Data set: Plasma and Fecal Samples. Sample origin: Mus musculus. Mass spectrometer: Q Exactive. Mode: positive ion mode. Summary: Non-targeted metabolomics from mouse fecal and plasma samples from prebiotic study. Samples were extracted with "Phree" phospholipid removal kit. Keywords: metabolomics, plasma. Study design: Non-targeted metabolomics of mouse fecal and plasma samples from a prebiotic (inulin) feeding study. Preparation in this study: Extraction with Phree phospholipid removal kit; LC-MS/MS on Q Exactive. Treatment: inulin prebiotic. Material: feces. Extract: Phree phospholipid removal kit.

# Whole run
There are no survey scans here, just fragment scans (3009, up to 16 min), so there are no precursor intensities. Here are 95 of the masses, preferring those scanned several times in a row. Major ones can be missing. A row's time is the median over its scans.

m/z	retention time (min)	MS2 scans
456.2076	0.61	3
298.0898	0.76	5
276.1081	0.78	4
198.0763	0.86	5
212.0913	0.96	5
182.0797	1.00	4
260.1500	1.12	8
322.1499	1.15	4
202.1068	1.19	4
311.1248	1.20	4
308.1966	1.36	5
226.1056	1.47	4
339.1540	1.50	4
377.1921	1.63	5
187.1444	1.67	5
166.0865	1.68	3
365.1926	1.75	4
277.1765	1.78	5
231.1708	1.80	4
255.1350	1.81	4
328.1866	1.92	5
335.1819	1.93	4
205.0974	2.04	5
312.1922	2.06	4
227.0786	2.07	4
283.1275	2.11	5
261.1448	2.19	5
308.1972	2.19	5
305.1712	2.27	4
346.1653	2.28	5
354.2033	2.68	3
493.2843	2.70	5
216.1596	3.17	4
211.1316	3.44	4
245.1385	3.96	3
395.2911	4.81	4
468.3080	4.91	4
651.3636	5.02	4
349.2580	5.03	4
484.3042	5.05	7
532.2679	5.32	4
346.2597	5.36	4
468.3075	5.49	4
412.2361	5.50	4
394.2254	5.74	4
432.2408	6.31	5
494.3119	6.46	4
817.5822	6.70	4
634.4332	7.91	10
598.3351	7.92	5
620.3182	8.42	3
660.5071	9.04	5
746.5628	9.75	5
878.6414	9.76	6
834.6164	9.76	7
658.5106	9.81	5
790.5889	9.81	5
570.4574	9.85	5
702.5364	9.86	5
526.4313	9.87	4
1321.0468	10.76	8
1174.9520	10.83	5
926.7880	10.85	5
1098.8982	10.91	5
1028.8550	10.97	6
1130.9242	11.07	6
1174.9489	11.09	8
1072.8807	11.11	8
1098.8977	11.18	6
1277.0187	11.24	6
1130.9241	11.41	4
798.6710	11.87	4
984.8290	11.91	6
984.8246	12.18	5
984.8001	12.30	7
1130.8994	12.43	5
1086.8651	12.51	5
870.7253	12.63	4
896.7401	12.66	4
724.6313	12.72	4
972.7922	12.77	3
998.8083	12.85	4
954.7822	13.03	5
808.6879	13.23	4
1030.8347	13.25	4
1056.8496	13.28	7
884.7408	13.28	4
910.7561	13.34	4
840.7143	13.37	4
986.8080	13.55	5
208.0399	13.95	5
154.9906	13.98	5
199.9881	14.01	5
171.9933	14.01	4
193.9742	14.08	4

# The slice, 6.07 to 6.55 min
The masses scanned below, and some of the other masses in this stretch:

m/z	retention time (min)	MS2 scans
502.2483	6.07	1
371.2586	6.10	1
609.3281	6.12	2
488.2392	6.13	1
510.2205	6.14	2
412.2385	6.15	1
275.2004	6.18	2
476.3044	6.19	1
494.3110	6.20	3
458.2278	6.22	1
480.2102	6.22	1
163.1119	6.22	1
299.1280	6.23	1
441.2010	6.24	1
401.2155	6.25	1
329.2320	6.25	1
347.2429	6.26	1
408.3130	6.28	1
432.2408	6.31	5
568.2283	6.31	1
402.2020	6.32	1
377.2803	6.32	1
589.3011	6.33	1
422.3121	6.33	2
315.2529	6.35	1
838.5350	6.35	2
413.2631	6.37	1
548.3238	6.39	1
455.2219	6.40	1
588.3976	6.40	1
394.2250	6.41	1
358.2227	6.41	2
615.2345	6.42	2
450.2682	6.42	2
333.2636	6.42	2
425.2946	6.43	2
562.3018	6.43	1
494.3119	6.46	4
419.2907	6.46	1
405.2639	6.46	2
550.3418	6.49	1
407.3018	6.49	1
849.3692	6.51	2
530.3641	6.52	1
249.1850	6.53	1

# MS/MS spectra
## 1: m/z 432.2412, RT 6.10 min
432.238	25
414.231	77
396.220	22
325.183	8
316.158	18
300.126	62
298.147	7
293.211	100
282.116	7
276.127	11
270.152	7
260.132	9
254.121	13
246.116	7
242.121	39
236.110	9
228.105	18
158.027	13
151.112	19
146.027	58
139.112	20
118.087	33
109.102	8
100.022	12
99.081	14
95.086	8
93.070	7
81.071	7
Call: Likely formula C21H37NO6S ([M+H]+, ion C21H38NO6S+).
Peaks:
- 81.071 = C6H9+
- 93.070 = C7H9+
- 95.086 = C7H11+
- 99.081 = C6H11O+
- 100.022 = C4H6NS+
- 109.102 = C8H13+
- 118.087 = C5H12NO2+
- 139.112 = C9H15O+
- 146.027 = C5H8NO2S+
- 151.112 = C10H15O+
- 158.027 = C6H8NO2S+
- 228.105 = C11H18NO2S+
- 236.110 = C13H18NOS+
- 242.121 = C12H20NO2S+
- 246.116 = C11H20NO3S+
- 254.121 = C13H20NO2S+
- 260.132 = C12H22NO3S+
- 270.152 = C14H24NO2S+
- 276.127 = C12H22NO4S+
- 293.211 = C18H29O3+
- 298.147 = C15H24NO3S+
- 300.126 = C14H22NO4S+
- 316.158 = C15H26NO4S+
- 325.183 = C18H29O3S+
- 396.220 = C21H34NO4S+ (2 H2O lost)
- 414.231 = C21H36NO5S+ (H2O lost)
- 432.238 = precursor

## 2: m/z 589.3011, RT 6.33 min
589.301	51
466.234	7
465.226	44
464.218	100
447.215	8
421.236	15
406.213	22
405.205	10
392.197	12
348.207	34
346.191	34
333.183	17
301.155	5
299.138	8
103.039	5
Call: Likely formula C33H40N4O6 ([M+H]+, ion C33H41N4O6+).
Structure candidates for C33H40N4O6 [M+H]+, most likely first:
- CC=C1C(=CC2=NC(=Cc3[nH]c(CC4NC(=O)C(CC)=C4C)c(C)c3CCC(=O)O)C(CCC(=O)O)=C2C)NC(=O)C1C (in silico): 0.10
- not listed: 0.90
Peaks:
- 103.039 = C4H7O3+
- 301.155 = C17H21N2O3+
- 333.183 = C21H23N3O+•
- 346.191 = C22H24N3O+
- 348.207 = C22H26N3O+
- 392.197 = C23H26N3O3+
- 406.213 = C24H28N3O3+
- 464.218 = C26H30N3O5+
- 466.234 = C26H32N3O5+
- 589.301 = precursor

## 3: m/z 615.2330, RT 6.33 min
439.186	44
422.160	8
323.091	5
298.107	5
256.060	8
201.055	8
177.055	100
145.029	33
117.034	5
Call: Likely formula C34H34N2O9 ([M+H]+, ion C34H35N2O9+).
Peaks:
- 117.034 = C8H5O+
- 145.029 = C9H5O2+
- 177.055 = C10H9O3+
- 201.055 = C12H9O3+
- 256.060 = C14H10NO4+
- 298.107 = C17H16NO4+
- 323.091 = C19H15O5+
- 422.160 = C24H24NO6+
- 439.186 = C24H27N2O6+

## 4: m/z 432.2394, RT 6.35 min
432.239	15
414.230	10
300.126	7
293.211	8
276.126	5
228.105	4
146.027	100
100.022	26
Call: Likely formula C21H37NO6S ([M+H]+, ion C21H38NO6S+). A better scan would help confirm this.
Structure candidates for C21H37NO6S [M+H]+, most likely first:
- CCCCCC(O)C(C=CC(=O)CCCCCCCC(=O)O)SCC(N)C(=O)O (in silico): 0.09
- CCCCCC1OC1C(CC(=O)CCCCCCCC(=O)O)SCC(N)C(=O)O (in silico): 0.05
- not listed: 0.86
Peaks:
- 100.022 = C4H6NS+
- 146.027 = C5H8NO2S+
- 228.105 = C11H18NO2S+
- 276.126 = C12H22NO4S+
- 293.211 = C18H29O3+
- 300.126 = C14H22NO4S+
- 414.230 = C21H36NO5S+ (H2O lost)
- 432.239 = precursor

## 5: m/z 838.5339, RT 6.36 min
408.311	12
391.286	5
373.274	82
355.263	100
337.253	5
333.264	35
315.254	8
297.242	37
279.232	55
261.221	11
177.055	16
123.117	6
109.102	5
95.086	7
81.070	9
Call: Fragments with one fitting formula: 123.117 C9H15+, 109.102 C8H13+, 95.086 C7H11+, 81.070 C6H9+. Formula: undetermined. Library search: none.

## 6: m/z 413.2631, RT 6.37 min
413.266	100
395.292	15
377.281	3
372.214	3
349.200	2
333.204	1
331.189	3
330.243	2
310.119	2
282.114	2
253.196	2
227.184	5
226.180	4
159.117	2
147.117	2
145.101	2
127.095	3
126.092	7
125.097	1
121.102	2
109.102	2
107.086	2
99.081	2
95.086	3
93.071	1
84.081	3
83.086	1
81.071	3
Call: Fragments with one fitting formula: 159.117 C12H15+, 147.117 C11H15+, 145.101 C11H13+, 126.092 C7H12NO+, 125.097 C8H13O+, 121.102 C9H13+, 109.102 C8H13+, 107.086 C8H11+, 99.081 C6H11O+, 95.086 C7H11+, 93.071 C7H9+, 84.081 C5H10N+, 83.086 C6H11+, 81.071 C6H9+. Possible markers: 84.081 (lysine or pipecolate immonium). Formula: undetermined. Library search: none.

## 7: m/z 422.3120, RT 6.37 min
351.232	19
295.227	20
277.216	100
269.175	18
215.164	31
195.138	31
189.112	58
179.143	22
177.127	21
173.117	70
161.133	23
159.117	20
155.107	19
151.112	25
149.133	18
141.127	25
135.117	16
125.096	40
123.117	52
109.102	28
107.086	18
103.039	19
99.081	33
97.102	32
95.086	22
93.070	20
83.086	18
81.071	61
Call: Likely the lipid MG 18:1;O3 (C21H40O7, [M+NH4]+).
Peaks:
- 81.071 = C6H9+
- 83.086 = C6H11+
- 93.070 = C7H9+
- 95.086 = C7H11+
- 97.102 = C7H13+
- 99.081 = C6H11O+
- 103.039 = C4H7O3+
- 107.086 = C8H11+
- 109.102 = C8H13+
- 123.117 = C9H15+
- 125.096 = C8H13O+
- 135.117 = C10H15+
- 141.127 = C9H17O+
- 149.133 = C11H17+
- 151.112 = C10H15O+
- 155.107 = C9H15O2+
- 159.117 = C12H15+
- 161.133 = C12H17+
- 173.117 = C9H17O3+
- 177.127 = C12H17O+
- 179.143 = C12H19O+
- 189.112 = C9H17O4+
- 195.138 = C12H19O2+
- 215.164 = C12H23O3+
- 277.216 = C18H29O2+
- 295.227 = C18H31O3+

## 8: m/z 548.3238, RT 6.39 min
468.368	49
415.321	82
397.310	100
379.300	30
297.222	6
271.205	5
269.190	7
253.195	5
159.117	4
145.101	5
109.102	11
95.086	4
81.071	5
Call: Tentative composition C27H50NO8S+.

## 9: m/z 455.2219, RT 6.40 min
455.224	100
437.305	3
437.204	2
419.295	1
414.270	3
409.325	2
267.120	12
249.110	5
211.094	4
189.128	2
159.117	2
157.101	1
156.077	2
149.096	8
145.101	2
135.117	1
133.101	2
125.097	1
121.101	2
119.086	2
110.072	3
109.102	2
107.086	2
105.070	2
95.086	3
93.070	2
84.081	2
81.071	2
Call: Fragments with one fitting formula: 159.117 C12H15+, 157.101 C12H13+, 156.077 C6H10N3O2+, 145.101 C11H13+, 135.117 C10H15+, 133.101 C10H13+, 125.097 C8H13O+, 121.101 C9H13+, 119.086 C9H11+, 109.102 C8H13+, 107.086 C8H11+, 105.070 C8H9+, 95.086 C7H11+, 93.070 C7H9+, 84.081 C5H10N+, 81.071 C6H9+. Candidate ion formulas, none certain: C23H31N6O2S+ 0.09. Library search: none.

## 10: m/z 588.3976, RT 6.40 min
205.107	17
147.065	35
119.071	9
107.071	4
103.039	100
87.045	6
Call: Tentative composition C27H58NO12+.
Peaks:
- 87.045 = C4H7O2+
- 103.039 = C4H7O3+
- 107.071 = C4H11O3+
- 119.071 = C5H11O3+
- 147.065 = C6H11O4+
- 205.107 = C9H17O5+

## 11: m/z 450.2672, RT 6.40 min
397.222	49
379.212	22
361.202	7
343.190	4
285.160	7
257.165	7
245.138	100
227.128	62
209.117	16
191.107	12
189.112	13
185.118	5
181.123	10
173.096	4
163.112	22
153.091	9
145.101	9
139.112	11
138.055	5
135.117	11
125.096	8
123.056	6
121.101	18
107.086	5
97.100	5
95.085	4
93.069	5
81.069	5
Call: Tentative composition C21H40NO9+.
Peaks:
- 81.069 = C6H9+
- 93.069 = C7H9+
- 95.085 = C7H11+
- 97.100 = C7H13+
- 107.086 = C8H11+
- 121.101 = C9H13+
- 125.096 = C8H13O+
- 135.117 = C10H15+
- 139.112 = C9H15O+
- 145.101 = C11H13+
- 153.091 = C9H13O2+
- 163.112 = C11H15O+
- 173.096 = C12H13O+
- 181.123 = C11H17O2+
- 185.118 = C10H17O3+
- 189.112 = C9H17O4+
- 191.107 = C12H15O2+
- 209.117 = C12H17O3+
- 227.128 = C12H19O4+
- 245.138 = C12H21O5+
- 361.202 = C21H29O5+
- 379.212 = C21H31O6+
- 397.222 = C21H33O7+ (2 H2O + NH3 lost)

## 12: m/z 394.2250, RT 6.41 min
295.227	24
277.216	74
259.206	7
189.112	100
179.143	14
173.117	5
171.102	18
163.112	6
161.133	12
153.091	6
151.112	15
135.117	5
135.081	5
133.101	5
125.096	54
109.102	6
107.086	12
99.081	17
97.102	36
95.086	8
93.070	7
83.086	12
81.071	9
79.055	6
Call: Fragments with one fitting formula: 161.133 C12H17+, 135.117 C10H15+, 125.096 C8H13O+, 109.102 C8H13+, 107.086 C8H11+, 99.081 C6H11O+, 97.102 C7H13+, 95.086 C7H11+, 93.070 C7H9+, 83.086 C6H11+, 81.071 C6H9+, 79.055 C6H7+. Formula: undetermined. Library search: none.

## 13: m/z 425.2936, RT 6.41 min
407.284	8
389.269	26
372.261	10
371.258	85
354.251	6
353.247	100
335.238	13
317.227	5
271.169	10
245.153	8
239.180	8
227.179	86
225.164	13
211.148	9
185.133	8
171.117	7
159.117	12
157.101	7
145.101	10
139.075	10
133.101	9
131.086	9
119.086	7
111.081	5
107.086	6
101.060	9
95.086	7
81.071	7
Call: Fragments with one fitting formula: 171.117 C13H15+, 159.117 C12H15+, 157.101 C12H13+, 145.101 C11H13+, 133.101 C10H13+, 131.086 C10H11+, 119.086 C9H11+, 111.081 C7H11O+, 107.086 C8H11+, 101.060 C5H9O2+, 95.086 C7H11+, 81.071 C6H9+. Formula: undetermined. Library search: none.

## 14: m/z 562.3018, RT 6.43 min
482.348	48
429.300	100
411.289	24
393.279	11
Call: Candidate ion formulas, none certain: C25H49NNaO9S+ 0.12. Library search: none.

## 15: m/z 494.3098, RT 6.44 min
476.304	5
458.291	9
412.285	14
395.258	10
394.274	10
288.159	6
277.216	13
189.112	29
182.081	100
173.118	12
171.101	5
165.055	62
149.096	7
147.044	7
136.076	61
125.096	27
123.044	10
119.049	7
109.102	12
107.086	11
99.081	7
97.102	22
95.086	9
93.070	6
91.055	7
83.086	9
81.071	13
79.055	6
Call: Likely formula C27H43NO7 ([M+H]+, ion C27H44NO7+).
Peaks:
- 79.055 = C6H7+
- 81.071 = C6H9+
- 83.086 = C6H11+
- 91.055 = C7H7+
- 93.070 = C7H9+
- 95.086 = C7H11+
- 97.102 = C7H13+
- 99.081 = C6H11O+
- 107.086 = C8H11+
- 109.102 = C8H13+
- 119.049 = C8H7O+
- 123.044 = C7H7O2+
- 125.096 = C8H13O+
- 136.076 = C8H10NO+
- 147.044 = C9H7O2+
- 149.096 = C10H13O+
- 165.055 = C9H9O3+
- 171.101 = C9H15O3+
- 173.118 = C9H17O3+
- 182.081 = C9H12NO3+
- 189.112 = C9H17O4+
- 277.216 = C18H29O2+
- 288.159 = C17H22NO3+
- 394.274 = C26H36NO2+
- 395.258 = C26H35O3+
- 412.285 = C26H38NO3+
- 458.291 = C27H40NO5+ (2 H2O lost)
- 476.304 = C27H42NO6+ (H2O lost)

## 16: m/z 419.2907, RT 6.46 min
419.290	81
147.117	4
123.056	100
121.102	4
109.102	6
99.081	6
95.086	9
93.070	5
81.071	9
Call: Candidate ion formulas, none certain: C24H39N2O4+ 0.71. Top candidate: [M+H]+ of C24H38N2O4. Under C24H39N2O4+: assigned ions: 147.117 C11H15+, 123.056 C6H7N2O+, 121.102 C9H13+, 109.102 C8H13+, 99.081 C6H11O+, 95.086 C7H11+, 93.070 C7H9+, 81.071 C6H9+. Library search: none.

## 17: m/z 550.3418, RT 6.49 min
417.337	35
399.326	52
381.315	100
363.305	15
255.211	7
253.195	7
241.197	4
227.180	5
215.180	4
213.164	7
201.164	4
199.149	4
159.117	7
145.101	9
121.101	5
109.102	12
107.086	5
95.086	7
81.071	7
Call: Likely formula C27H48O8S ([M+NH4]+, ion C27H52NO8S+).

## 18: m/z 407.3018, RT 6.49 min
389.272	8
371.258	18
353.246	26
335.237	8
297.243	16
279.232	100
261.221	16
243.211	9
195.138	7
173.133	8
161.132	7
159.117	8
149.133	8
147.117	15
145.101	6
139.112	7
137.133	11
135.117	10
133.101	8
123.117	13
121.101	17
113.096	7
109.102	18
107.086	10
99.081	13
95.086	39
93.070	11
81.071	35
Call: Likely formula C21H42O7 ([M+H]+, ion C21H43O7+).
Peaks:
- 81.071 = C6H9+
- 93.070 = C7H9+
- 95.086 = C7H11+
- 99.081 = C6H11O+
- 107.086 = C8H11+
- 109.102 = C8H13+
- 113.096 = C7H13O+
- 121.101 = C9H13+
- 123.117 = C9H15+
- 133.101 = C10H13+
- 135.117 = C10H15+
- 137.133 = C10H17+
- 139.112 = C9H15O+
- 145.101 = C11H13+
- 147.117 = C11H15+
- 149.133 = C11H17+
- 159.117 = C12H15+
- 161.132 = C12H17+
- 173.133 = C13H17+
- 195.138 = C12H19O2+
- 243.211 = C18H27+
- 261.221 = C18H29O+
- 279.232 = C18H31O2+
- 297.243 = C18H33O3+

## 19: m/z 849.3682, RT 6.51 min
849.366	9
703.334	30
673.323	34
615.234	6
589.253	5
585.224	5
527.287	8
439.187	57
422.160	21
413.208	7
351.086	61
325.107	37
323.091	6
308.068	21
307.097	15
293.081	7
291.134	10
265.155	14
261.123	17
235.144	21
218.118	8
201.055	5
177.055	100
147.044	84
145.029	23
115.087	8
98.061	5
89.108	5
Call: Likely formula C47H52N4O11 ([M+H]+, ion C47H53N4O11+).
Peaks:
- 89.108 = C4H13N2+
- 98.061 = C5H8NO+
- 115.087 = C5H11N2O+
- 145.029 = C9H5O2+
- 147.044 = C9H7O2+
- 177.055 = C10H9O3+
- 201.055 = C12H9O3+
- 218.118 = C13H16NO2+
- 235.144 = C13H19N2O2+
- 261.123 = C14H17N2O3+
- 265.155 = C14H21N2O3+
- 291.134 = C15H19N2O4+
- 293.081 = C18H13O4+
- 307.097 = C19H15O4+
- 308.068 = C16H10N3O4+
- 323.091 = C19H15O5+
- 325.107 = C19H17O5+
- 351.086 = C20H15O6+
- 413.208 = C23H29N2O5+
- 422.160 = C24H24NO6+
- 439.187 = C24H27N2O6+
- 585.224 = C33H33N2O8+
- 615.234 = C34H35N2O9+
- 673.323 = C37H45N4O8+
- 703.334 = C38H47N4O9+
- 849.366 = precursor

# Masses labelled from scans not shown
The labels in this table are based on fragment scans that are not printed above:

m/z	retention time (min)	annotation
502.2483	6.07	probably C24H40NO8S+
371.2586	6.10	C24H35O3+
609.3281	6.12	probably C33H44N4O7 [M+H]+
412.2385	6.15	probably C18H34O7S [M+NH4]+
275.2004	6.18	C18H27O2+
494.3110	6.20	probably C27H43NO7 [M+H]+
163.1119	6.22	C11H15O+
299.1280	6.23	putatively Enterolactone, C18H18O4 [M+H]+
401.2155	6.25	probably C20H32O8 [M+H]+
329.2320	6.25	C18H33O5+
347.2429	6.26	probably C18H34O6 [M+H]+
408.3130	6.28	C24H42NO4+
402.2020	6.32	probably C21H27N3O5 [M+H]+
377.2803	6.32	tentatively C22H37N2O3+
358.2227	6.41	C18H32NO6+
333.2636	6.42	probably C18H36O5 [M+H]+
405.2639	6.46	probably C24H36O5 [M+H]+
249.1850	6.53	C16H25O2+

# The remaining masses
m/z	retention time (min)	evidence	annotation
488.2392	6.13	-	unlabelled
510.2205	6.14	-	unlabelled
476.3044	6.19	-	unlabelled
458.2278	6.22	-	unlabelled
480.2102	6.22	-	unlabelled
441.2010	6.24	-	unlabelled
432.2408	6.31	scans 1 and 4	probably C21H37NO6S [M+H]+
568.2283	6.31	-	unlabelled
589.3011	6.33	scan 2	probably C33H40N4O6 [M+H]+
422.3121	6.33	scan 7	likely MG 18:1;O3, C21H40O7 [M+NH4]+
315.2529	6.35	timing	probably [M+H-H2O]+ of the molecule that gives 333.2636 (C18H36O5)
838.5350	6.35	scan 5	unlabelled
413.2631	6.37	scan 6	unlabelled
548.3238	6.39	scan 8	tentatively C27H50NO8S+
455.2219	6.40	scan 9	unlabelled
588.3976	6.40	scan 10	tentatively C27H58NO12+
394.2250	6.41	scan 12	unlabelled
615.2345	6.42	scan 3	probably C34H34N2O9 [M+H]+
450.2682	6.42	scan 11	tentatively C21H40NO9+
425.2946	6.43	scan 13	unlabelled
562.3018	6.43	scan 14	unlabelled
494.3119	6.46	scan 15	probably C27H43NO7 [M+H]+
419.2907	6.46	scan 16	unlabelled
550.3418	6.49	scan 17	probably C27H48O8S [M+NH4]+
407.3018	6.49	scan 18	probably C21H42O7 [M+H]+
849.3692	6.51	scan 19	probably C47H52N4O11 [M+H]+
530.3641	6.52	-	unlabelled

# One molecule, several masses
- At 6.42 min, 2 masses probably come from one molecule, C18H36O5: 333.2636 [M+H]+ and 315.2529 [M+H-H2O]+.